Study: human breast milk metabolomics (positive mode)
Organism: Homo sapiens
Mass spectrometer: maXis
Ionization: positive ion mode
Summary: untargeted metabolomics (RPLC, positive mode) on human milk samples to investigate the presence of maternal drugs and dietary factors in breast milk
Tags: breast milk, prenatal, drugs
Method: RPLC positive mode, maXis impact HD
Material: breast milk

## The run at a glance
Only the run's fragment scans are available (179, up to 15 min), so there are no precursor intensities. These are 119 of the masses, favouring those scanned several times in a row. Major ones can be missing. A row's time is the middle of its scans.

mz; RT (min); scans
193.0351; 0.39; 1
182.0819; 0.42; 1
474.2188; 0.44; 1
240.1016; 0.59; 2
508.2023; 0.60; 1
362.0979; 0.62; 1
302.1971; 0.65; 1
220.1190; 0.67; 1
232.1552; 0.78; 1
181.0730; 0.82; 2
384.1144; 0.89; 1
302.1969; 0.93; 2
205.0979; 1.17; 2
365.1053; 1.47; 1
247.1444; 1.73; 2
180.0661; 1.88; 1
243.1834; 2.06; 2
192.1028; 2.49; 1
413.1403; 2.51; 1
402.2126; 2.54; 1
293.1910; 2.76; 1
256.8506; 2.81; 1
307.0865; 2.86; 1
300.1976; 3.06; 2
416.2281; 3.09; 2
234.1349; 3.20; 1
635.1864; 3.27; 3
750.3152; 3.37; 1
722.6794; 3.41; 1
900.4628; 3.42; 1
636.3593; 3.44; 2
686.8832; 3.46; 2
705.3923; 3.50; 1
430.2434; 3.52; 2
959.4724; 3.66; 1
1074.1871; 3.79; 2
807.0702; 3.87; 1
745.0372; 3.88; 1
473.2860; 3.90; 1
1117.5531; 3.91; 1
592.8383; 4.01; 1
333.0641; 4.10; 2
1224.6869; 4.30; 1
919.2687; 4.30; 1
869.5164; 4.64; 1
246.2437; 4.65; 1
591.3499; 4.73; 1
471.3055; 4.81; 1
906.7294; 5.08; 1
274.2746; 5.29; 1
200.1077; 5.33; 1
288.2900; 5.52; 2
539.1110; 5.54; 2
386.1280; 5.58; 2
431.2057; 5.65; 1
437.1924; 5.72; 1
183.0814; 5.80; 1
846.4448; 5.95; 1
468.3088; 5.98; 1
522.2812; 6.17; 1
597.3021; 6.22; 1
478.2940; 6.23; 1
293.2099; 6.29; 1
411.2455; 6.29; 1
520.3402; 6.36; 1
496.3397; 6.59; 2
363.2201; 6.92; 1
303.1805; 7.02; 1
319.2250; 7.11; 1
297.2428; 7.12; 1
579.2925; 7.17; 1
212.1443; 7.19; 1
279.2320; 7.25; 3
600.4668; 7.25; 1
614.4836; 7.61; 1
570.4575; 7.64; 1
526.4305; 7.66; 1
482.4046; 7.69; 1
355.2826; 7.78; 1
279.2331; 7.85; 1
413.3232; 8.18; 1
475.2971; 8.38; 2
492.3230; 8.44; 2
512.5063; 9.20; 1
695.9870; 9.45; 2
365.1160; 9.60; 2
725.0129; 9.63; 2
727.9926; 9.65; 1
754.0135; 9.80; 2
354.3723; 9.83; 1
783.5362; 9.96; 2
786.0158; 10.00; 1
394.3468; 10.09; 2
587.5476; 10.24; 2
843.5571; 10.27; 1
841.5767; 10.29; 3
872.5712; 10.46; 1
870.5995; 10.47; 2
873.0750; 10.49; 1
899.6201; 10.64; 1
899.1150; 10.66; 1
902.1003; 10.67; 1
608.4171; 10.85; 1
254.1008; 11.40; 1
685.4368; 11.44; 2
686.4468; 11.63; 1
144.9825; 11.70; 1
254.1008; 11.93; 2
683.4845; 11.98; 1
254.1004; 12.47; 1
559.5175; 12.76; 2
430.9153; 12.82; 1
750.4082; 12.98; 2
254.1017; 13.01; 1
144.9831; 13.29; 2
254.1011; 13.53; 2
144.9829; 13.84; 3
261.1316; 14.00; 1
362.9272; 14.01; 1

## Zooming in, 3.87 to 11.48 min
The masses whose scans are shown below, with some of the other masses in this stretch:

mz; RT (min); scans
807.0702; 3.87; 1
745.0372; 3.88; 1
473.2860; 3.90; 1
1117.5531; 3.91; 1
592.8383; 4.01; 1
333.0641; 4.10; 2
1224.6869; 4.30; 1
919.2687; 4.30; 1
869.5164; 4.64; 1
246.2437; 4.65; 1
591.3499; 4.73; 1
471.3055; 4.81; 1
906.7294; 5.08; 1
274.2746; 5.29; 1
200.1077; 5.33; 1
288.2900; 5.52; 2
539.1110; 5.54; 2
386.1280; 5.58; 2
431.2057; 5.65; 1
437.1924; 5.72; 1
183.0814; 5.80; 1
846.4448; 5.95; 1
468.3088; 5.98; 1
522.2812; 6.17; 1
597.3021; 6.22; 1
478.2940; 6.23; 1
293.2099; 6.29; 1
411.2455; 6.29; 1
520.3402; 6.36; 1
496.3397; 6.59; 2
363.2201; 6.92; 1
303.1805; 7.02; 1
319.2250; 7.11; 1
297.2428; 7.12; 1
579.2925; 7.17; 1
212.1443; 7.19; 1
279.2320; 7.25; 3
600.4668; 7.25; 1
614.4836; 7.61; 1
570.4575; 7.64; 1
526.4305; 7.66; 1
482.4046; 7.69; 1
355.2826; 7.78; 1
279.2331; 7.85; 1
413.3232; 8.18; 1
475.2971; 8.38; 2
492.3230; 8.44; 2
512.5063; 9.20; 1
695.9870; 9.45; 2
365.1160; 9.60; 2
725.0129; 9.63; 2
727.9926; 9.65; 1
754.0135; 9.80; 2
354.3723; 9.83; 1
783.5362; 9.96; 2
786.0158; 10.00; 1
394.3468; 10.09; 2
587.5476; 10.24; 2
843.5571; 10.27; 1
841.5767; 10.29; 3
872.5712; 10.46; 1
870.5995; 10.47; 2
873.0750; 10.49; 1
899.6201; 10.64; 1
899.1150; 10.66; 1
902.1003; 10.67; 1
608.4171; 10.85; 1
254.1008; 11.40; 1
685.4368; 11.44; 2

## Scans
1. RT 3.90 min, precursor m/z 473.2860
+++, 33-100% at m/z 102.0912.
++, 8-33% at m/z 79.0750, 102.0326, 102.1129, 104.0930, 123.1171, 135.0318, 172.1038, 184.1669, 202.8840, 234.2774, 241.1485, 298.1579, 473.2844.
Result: No confident formula. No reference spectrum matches.

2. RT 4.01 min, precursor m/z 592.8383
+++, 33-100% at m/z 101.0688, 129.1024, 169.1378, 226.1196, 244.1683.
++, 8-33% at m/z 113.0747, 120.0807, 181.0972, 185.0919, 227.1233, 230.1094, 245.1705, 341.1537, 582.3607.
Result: No confident formula. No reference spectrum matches.

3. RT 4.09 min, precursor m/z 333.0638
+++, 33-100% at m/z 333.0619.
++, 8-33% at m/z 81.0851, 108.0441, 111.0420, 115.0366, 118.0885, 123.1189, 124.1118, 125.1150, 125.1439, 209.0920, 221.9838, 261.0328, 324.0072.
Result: The ion is C12H14N4NaO4S+. This ion alone may not settle the call.

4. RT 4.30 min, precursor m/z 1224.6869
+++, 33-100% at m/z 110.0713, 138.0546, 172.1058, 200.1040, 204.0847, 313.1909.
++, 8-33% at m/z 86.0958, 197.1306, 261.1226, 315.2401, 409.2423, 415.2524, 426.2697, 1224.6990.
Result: Small ions: 86.0958 C5H12N+. No confident formula. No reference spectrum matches.

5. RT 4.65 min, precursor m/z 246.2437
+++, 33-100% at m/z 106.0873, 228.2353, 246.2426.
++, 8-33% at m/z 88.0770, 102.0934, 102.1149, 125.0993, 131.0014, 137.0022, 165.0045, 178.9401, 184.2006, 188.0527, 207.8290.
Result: Ion formula probably C14H32NO2+.

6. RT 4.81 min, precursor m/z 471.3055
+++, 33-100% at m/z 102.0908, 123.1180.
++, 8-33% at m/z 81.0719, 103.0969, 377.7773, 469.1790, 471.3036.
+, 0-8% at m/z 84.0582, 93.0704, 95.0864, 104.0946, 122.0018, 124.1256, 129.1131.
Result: Likely formula C24H42N2O7 ([M+H]+, ion C24H43N2O7+). This scan alone may not settle the call. (p = 0.74).
Assigned peaks: 93.0704 = C7H9+; 95.0864 = C7H11+; 102.0908 = C5H12NO+; 123.1180 = C9H15+; 471.3036 = C24H43N2O7+ precursor

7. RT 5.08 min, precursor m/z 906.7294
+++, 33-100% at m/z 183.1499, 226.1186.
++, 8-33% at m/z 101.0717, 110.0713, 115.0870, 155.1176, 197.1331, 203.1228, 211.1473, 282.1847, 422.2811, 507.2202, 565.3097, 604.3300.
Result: Small ions: 115.0870 C5H11N2O+, 101.0717 C4H9N2O+. No confident formula. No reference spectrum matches.

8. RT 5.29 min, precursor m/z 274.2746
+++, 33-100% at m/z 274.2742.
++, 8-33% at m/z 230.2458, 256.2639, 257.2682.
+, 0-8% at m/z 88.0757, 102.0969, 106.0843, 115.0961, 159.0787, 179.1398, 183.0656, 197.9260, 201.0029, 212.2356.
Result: Ion formula probably C16H36NO2+.

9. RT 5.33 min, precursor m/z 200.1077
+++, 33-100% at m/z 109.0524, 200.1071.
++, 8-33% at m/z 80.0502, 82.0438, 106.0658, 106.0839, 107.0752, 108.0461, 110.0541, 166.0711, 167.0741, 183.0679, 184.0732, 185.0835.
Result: Likely formula C13H13NO ([M+H]+, ion C13H14NO+). (p = 0.89).
Assigned peaks: 80.0502 = C5H6N+; 106.0658 = C7H8N+ loss of C6H6O; 108.0461 = C6H6NO+ loss of C7H8; 200.1071 = C13H14NO+ precursor
Ranked candidates for C13H13NO [M+H]+: p-(p-Toluidino)phenol, Cc1ccc(Nc2ccc(O)cc2)cc1 8%; 3-(4-methylanilino)phenol, Cc1ccc(Nc2cccc(O)c2)cc1 6%; something else 86%

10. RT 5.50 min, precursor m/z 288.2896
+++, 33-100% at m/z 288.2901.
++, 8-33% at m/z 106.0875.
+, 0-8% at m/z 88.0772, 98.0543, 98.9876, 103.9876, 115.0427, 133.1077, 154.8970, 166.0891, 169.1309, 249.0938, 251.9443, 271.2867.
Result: Ion formula probably C17H38NO2+.

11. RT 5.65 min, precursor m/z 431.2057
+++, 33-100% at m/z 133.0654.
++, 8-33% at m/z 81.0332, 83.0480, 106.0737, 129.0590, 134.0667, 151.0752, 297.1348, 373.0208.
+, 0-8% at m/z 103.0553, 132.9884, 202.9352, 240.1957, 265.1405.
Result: Ion formula probably C24H31O7+. This scan alone may not settle the call. (p = 0.70).
Assigned peaks: 81.0332 = C5H5O+; 83.0480 = C5H7O+; 103.0553 = C8H7+; 133.0654 = C9H9O+; 151.0752 = C9H11O2+; 297.1348 = C15H21O6+

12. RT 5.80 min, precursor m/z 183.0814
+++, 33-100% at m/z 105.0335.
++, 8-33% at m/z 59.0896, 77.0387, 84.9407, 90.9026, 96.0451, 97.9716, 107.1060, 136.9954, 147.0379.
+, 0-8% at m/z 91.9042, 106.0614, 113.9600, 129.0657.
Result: [M+H]+ of C13H10O; a weak lead is Benzophenone, O=C(c1ccccc1)c1ccccc1 or something close to it. (p = 0.58).
Assigned peaks: 77.0387 = C6H5+; 105.0335 = C7H5O+ loss of C6H6
Ranked candidates for C13H10O [M+H]+: Benzophenone, O=C(c1ccccc1)c1ccccc1 34%; something else 66%

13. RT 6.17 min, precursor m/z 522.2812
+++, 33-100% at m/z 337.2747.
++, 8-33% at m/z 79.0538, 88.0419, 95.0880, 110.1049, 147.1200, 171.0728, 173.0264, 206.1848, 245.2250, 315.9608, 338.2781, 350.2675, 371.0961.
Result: A weak lead: LPS 18:2, C24H44NO9P, [M+H]+. This scan alone may not settle the call. (p = 0.52).
Assigned peaks: 79.0538 = C6H7+; 245.2250 = C18H29+; 337.2747 = C21H37O3+

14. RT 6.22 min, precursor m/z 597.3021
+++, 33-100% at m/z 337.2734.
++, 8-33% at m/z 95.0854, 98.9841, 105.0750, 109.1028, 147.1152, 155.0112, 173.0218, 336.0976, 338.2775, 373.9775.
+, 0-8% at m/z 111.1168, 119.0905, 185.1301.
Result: A weak lead: LPI 18:2, C27H49O12P, [M+H]+. (p = 0.60).
Assigned peaks: 95.0854 = C7H11+; 98.9841 = H4O4P+; 109.1028 = C8H13+; 111.1168 = C8H15+; 155.0112 = C3H8O5P+; 173.0218 = C3H10O6P+; 337.2734 = C21H37O3+

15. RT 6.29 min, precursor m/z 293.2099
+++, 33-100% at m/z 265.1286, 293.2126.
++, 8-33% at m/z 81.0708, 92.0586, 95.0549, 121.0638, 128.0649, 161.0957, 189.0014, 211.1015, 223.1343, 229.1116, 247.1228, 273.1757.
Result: The ion is C18H29O3+. This scan alone may not settle the call. Some main peaks are unassigned, so the spectrum may be mixed.

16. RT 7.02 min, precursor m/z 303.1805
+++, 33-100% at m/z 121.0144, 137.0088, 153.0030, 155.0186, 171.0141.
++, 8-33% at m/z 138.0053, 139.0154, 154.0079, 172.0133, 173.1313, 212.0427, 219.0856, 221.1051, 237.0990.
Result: No confident formula. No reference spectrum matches.

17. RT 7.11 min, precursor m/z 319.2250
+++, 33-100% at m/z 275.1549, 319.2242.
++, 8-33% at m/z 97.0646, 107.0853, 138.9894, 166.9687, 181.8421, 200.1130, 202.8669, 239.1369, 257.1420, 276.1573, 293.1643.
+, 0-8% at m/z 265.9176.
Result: Ion formula probably C18H32NaO3+. This ion alone may not settle the call. Some main peaks are unassigned, so the spectrum may be mixed.

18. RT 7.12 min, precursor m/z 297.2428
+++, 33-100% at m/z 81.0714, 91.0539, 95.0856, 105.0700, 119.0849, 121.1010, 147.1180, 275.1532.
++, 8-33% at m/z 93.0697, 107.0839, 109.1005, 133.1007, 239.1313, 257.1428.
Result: Likely formula C18H32O3 ([M+H]+, ion C18H33O3+). (p = 0.76).
Assigned peaks: 81.0714 = C6H9+; 91.0539 = C7H7+; 93.0697 = C7H9+; 95.0856 = C7H11+; 105.0700 = C8H9+; 109.1005 = C8H13+; 119.0849 = C9H11+; 121.1010 = C9H13+; 133.1007 = C10H13+; 147.1180 = C11H15+

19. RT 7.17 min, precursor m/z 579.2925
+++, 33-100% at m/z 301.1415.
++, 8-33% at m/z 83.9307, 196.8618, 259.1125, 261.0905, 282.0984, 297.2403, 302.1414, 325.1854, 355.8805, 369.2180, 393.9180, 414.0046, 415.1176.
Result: [2M+Na]+ of C16H22O4; a weak lead is Butyl isobutyl phthalate, CCCCOC(=O)c1ccccc1C(=O)OCC(C)C or something close to it. This ion alone may not settle the call. (p = 0.52).
Assigned peaks: 325.1854 = C14H29O8+; 369.2180 = C25H30NaO+

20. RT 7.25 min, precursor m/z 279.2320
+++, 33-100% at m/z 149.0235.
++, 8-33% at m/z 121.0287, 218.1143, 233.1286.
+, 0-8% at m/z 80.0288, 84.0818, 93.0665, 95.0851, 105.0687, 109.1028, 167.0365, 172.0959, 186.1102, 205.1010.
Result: Ion formula probably C18H31O2+. This scan alone may not settle the call. Some main peaks are unassigned, so the spectrum may be mixed.

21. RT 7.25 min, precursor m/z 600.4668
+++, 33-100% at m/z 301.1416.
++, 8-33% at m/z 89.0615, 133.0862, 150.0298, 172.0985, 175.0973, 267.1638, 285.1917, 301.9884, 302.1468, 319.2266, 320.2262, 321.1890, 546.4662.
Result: Ion formula probably C30H66NO10+. This scan alone may not settle the call.

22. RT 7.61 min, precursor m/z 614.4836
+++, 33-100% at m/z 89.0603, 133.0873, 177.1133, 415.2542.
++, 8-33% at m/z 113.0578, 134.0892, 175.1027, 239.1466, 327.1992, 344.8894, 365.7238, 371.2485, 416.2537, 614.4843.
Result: Ion formula probably C31H68NO10+. (p = 0.66).
Assigned peaks: 89.0603 = C4H9O2+; 133.0873 = C6H13O3+; 177.1133 = C8H17O4+; 415.2542 = C18H39O10+; 416.2537 = C17H38NO10+; 614.4843 = C31H68NO10+ precursor

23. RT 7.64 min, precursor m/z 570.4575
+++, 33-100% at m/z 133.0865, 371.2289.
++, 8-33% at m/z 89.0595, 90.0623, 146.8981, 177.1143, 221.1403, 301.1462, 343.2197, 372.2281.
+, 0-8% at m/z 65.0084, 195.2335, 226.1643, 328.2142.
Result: Likely formula C29H60O9 ([M+NH4]+, ion C29H64NO9+). This scan alone may not settle the call. (p = 0.86).
Assigned peaks: 89.0595 = C4H9O2+; 133.0865 = C6H13O3+; 177.1143 = C8H17O4+; 221.1403 = C10H21O5+; 371.2289 = C16H35O9+
Ranked candidates for C29H60O9 [M+NH4]+: CCCCCCCCCCCC(C)OCCOCCOCCOCCOCCOCCOCCOCCO 22%; CCCCCCCCCCCCCOCCOCCOCCOCCOCCOCCOCCOCCO 15%; something else 63%

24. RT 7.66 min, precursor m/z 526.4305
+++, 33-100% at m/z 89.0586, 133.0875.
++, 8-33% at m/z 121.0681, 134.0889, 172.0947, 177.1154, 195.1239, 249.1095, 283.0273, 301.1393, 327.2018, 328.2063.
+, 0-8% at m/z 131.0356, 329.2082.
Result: Likely formula C27H56O8 ([M+NH4]+, ion C27H60NO8+). This scan alone may not settle the call. (p = 0.89).
Assigned peaks: 131.0356 = C5H7O4+; 195.1239 = C8H19O5+; 327.2018 = C14H31O8+
Ranked candidates for C27H56O8 [M+NH4]+: CCCCCCCCCCCCCOCCOCCOCCOCCOCCOCCOCCO 14%; CCCCCCCCCCCC(C)OCCOCCOCCOCCOCCOCCOCCO (in silico) 8%; something else 78%

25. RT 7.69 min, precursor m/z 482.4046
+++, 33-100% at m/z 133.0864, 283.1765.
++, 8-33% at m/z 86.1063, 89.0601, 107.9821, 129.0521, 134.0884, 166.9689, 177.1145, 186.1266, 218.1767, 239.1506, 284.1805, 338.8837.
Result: Ion formula probably C25H56NO7+. This spectrum alone may not be enough to confirm it. (p = 0.65).
Assigned peaks: 186.1266 = C13H16N+; 218.1767 = C11H24NO3+; 239.1506 = C10H23O6+; 283.1765 = C12H27O7+
Ranked candidates for C25H52O7 [M+NH4]+: CCCCCCCCCCCCCOCCOCCOCCOCCOCCOCCO 16%; CCCCCCCCCCCC(C)OCCOCCOCCOCCOCCOCCO (in silico) 3%; something else 81%

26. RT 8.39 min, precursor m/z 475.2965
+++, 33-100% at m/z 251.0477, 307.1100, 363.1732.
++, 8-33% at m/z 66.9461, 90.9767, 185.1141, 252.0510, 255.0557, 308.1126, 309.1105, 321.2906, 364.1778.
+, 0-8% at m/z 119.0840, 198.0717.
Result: Ion formula probably C28H44O4P+. (p = 0.54).
Assigned peaks: 307.1100 = C16H20O4P+; 363.1732 = C20H28O4P+
Ranked candidates for C28H43O4P [M+H]+: CC(C)(C)CC(C)(C)c1ccc(OP(=O)(O)Oc2ccc(C(C)(C)CC(C)(C)C)cc2)cc1 15%; bis(2,4-ditert-butylphenyl) hydrogen phosphate, CC(C)(C)c1ccc(OP(=O)(O)Oc2ccc(C(C)(C)C)cc2C(C)(C)C)c(C(C)(C)C)c1 6%; bis(4-tert-butylphenyl) 2-ethylhexyl phosphate, CCCCC(CC)COP(=O)(Oc1ccc(C(C)(C)C)cc1)Oc1ccc(C(C)(C)C)cc1 4%; something else 75%

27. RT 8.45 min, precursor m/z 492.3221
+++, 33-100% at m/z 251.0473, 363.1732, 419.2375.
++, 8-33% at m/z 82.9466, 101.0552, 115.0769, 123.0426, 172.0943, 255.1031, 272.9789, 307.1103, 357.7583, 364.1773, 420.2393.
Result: [M+NH4]+ of C28H43O4P; best candidate, uncertain: bis(2,4-ditert-butylphenyl) hydrogen phosphate, CC(C)(C)c1ccc(OP(=O)(O)Oc2ccc(C(C)(C)C)cc2C(C)(C)C)c(C(C)(C)C)c1. This scan alone may not settle the call. (p = 0.58).
Assigned peaks: 307.1103 = C16H20O4P+; 363.1732 = C20H28O4P+; 419.2375 = C24H36O4P+ loss of C4H11N
Ranked candidates for C28H43O4P [M+NH4]+: bis(2,4-ditert-butylphenyl) hydrogen phosphate, CC(C)(C)c1ccc(OP(=O)(O)Oc2ccc(C(C)(C)C)cc2C(C)(C)C)c(C(C)(C)C)c1 58%; bis(2,6-ditert-butylphenyl) hydrogen phosphate, CC(C)(C)c1cccc(C(C)(C)C)c1OP(=O)(O)Oc1c(C(C)(C)C)cccc1C(C)(C)C 3%; bis(3,5-ditert-butylphenyl) hydrogen phosphate, CC(C)(C)c1cc(OP(=O)(O)Oc2cc(C(C)(C)C)cc(C(C)(C)C)c2)cc(C(C)(C)C)c1 3%; something else 36%

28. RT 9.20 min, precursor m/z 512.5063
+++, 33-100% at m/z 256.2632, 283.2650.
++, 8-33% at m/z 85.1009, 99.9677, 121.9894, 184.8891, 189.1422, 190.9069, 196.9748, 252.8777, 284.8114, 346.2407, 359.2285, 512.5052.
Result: Ion formula probably C32H66NO3+. This scan alone may not settle the call. (p = 0.74).
Assigned peaks: 85.1009 = C6H13+; 256.2632 = C16H34NO+; 283.2650 = C18H35O2+; 512.5052 = C32H66NO3+ precursor

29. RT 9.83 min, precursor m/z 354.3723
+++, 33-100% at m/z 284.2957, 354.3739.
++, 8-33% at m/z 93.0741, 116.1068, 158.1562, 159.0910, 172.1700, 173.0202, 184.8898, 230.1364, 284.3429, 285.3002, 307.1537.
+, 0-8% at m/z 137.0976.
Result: Ion formula probably C23H48NO+. This scan alone may not settle the call.

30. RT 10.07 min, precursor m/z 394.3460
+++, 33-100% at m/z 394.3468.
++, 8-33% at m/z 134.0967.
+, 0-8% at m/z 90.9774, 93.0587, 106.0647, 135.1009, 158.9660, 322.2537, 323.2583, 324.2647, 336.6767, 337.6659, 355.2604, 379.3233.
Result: [M+H]+ of C28H43N; best candidate, uncertain: DODPA, CC(C)(C)CC(C)(C)c1ccc(Nc2ccc(C(C)(C)CC(C)(C)C)cc2)cc1. (p = 0.66). Class: Benzene and substituted derivatives.
Assigned peaks: 106.0647 = C7H8N+; 134.0967 = C9H12N+; 322.2537 = C23H32N+ loss of C5H12; 394.3468 = C28H44N+ precursor
Ranked candidates for C28H43N [M+H]+: DODPA, CC(C)(C)CC(C)(C)c1ccc(Nc2ccc(C(C)(C)CC(C)(C)C)cc2)cc1 66%; CCCCCC(C)(C)c1ccc(Nc2ccc(C(C)(C)CCCCC)cc2)cc1 12%; CCC(C)(C)C(C)(C)c1ccc(Nc2ccc(C(C)(C)C(C)(C)CC)cc2)cc1 4%; something else 18%

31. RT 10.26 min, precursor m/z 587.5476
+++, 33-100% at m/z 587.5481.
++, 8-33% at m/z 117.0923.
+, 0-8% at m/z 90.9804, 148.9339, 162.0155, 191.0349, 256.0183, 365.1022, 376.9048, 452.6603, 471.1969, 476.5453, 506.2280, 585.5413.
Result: The ion is C36H72N2NaO2+. This ion alone may not settle the call.

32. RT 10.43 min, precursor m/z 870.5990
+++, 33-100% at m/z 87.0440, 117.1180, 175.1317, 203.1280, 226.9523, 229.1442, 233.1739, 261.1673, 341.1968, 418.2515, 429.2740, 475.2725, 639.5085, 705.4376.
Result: Small ions: 87.0440 C4H7O2+. No confident formula. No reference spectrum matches.

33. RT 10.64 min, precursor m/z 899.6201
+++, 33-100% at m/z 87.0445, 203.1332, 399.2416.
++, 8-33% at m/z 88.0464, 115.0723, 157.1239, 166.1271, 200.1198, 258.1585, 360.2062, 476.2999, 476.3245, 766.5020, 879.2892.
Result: Small ions: 157.1239 C9H17O2+, 87.0445 C4H7O2+. No confident formula. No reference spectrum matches.

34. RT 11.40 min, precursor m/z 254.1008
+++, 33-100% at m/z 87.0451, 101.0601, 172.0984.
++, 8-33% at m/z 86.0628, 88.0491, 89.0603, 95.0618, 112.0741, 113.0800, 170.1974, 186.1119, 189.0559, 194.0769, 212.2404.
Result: Ion formula probably C10H17NNaO5+. This scan alone may not settle the call. (p = 0.79).
Assigned peaks: 87.0451 = C4H7O2+; 89.0603 = C4H9O2+; 101.0601 = C5H9O2+; 112.0741 = C4H11NNaO+; 172.0984 = C8H14NO3+ loss of C2H3NaO2

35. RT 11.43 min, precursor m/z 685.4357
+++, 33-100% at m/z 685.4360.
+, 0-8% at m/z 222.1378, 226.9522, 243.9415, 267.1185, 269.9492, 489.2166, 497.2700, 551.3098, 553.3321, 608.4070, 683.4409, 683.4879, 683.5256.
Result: Ion formula probably C42H63NaO4P+. This ion alone may not settle the call.

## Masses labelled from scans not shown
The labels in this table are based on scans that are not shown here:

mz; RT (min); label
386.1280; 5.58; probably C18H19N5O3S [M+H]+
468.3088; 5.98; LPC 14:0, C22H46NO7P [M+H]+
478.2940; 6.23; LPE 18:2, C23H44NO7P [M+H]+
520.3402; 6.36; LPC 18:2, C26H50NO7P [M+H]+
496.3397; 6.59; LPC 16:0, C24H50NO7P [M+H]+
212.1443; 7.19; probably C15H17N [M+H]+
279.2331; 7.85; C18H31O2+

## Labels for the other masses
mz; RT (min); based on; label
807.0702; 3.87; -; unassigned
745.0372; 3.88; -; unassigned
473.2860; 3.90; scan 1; unassigned
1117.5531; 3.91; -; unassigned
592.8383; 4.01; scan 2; unassigned
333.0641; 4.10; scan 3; probably C12H14N4NaO4S+
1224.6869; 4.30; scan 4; unassigned
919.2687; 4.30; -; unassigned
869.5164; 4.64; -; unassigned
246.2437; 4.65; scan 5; tentatively C14H32NO2+
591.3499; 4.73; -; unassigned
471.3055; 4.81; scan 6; probably C24H42N2O7 [M+H]+
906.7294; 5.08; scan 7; unassigned
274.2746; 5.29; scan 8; tentatively C16H36NO2+
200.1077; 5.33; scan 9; probably C13H13NO [M+H]+
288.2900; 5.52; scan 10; tentatively C17H38NO2+
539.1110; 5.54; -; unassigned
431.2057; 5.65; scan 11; tentatively C24H31O7+
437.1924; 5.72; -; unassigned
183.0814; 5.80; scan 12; tentatively Benzophenone or an isomer, C13H10O [M+H]+, usually a lab contaminant
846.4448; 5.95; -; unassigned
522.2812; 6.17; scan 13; tentatively LPS 18:2, C24H44NO9P [M+H]+
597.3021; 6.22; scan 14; tentatively LPI 18:2, C27H49O12P [M+H]+
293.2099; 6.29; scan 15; probably C18H29O3+ (the spectrum may be mixed)
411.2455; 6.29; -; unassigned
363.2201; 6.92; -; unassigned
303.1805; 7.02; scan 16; unassigned
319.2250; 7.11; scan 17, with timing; probably [M+Na]+ of the molecule that gives 297.2428 (C18H32O3)
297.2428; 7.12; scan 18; probably C18H32O3 [M+H]+
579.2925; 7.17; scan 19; tentatively Butyl isobutyl phthalate or an isomer, C16H22O4 [2M+Na]+, usually a lab contaminant
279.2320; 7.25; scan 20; tentatively C18H31O2+ (the spectrum may be mixed)
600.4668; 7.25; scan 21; tentatively C30H66NO10+
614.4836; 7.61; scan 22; tentatively C31H68NO10+
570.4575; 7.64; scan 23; probably C29H60O9 [M+NH4]+
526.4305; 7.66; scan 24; probably C27H56O8 [M+NH4]+
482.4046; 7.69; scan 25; tentatively C25H56NO7+
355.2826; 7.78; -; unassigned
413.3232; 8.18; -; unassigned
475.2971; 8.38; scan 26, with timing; probably [M+H]+ of the molecule that gives 492.3230 (C28H43O4P), usually a lab contaminant
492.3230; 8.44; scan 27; tentatively bis(2,4-ditert-butylphenyl) hydrogen phosphate, C28H43O4P [M+NH4]+, usually a lab contaminant
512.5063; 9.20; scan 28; tentatively C32H66NO3+
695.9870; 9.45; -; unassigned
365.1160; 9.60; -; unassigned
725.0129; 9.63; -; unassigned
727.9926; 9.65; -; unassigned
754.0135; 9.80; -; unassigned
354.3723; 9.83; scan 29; tentatively C23H48NO+
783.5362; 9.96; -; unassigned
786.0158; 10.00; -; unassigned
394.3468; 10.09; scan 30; tentatively DODPA, C28H43N [M+H]+, usually a lab contaminant
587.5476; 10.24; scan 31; probably C36H72N2NaO2+
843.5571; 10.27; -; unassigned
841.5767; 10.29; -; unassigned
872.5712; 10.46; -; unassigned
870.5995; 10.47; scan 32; unassigned
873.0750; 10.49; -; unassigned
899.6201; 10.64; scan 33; unassigned
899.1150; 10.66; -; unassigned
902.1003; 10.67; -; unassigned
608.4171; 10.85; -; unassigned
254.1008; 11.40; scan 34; tentatively C10H17NNaO5+
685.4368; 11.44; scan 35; tentatively C42H63NaO4P+

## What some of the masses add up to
- At 7.12 min, 2 masses probably come from one molecule, C18H32O3: 297.2428 [M+H]+ and 319.2250 [M+Na]+.
- At 8.44 min, 2 masses probably come from one molecule, tentatively bis(2,4-ditert-butylphenyl) hydrogen phosphate (C28H43O4P), usually a lab contaminant: 492.3230 [M+NH4]+ and 475.2971 [M+H]+.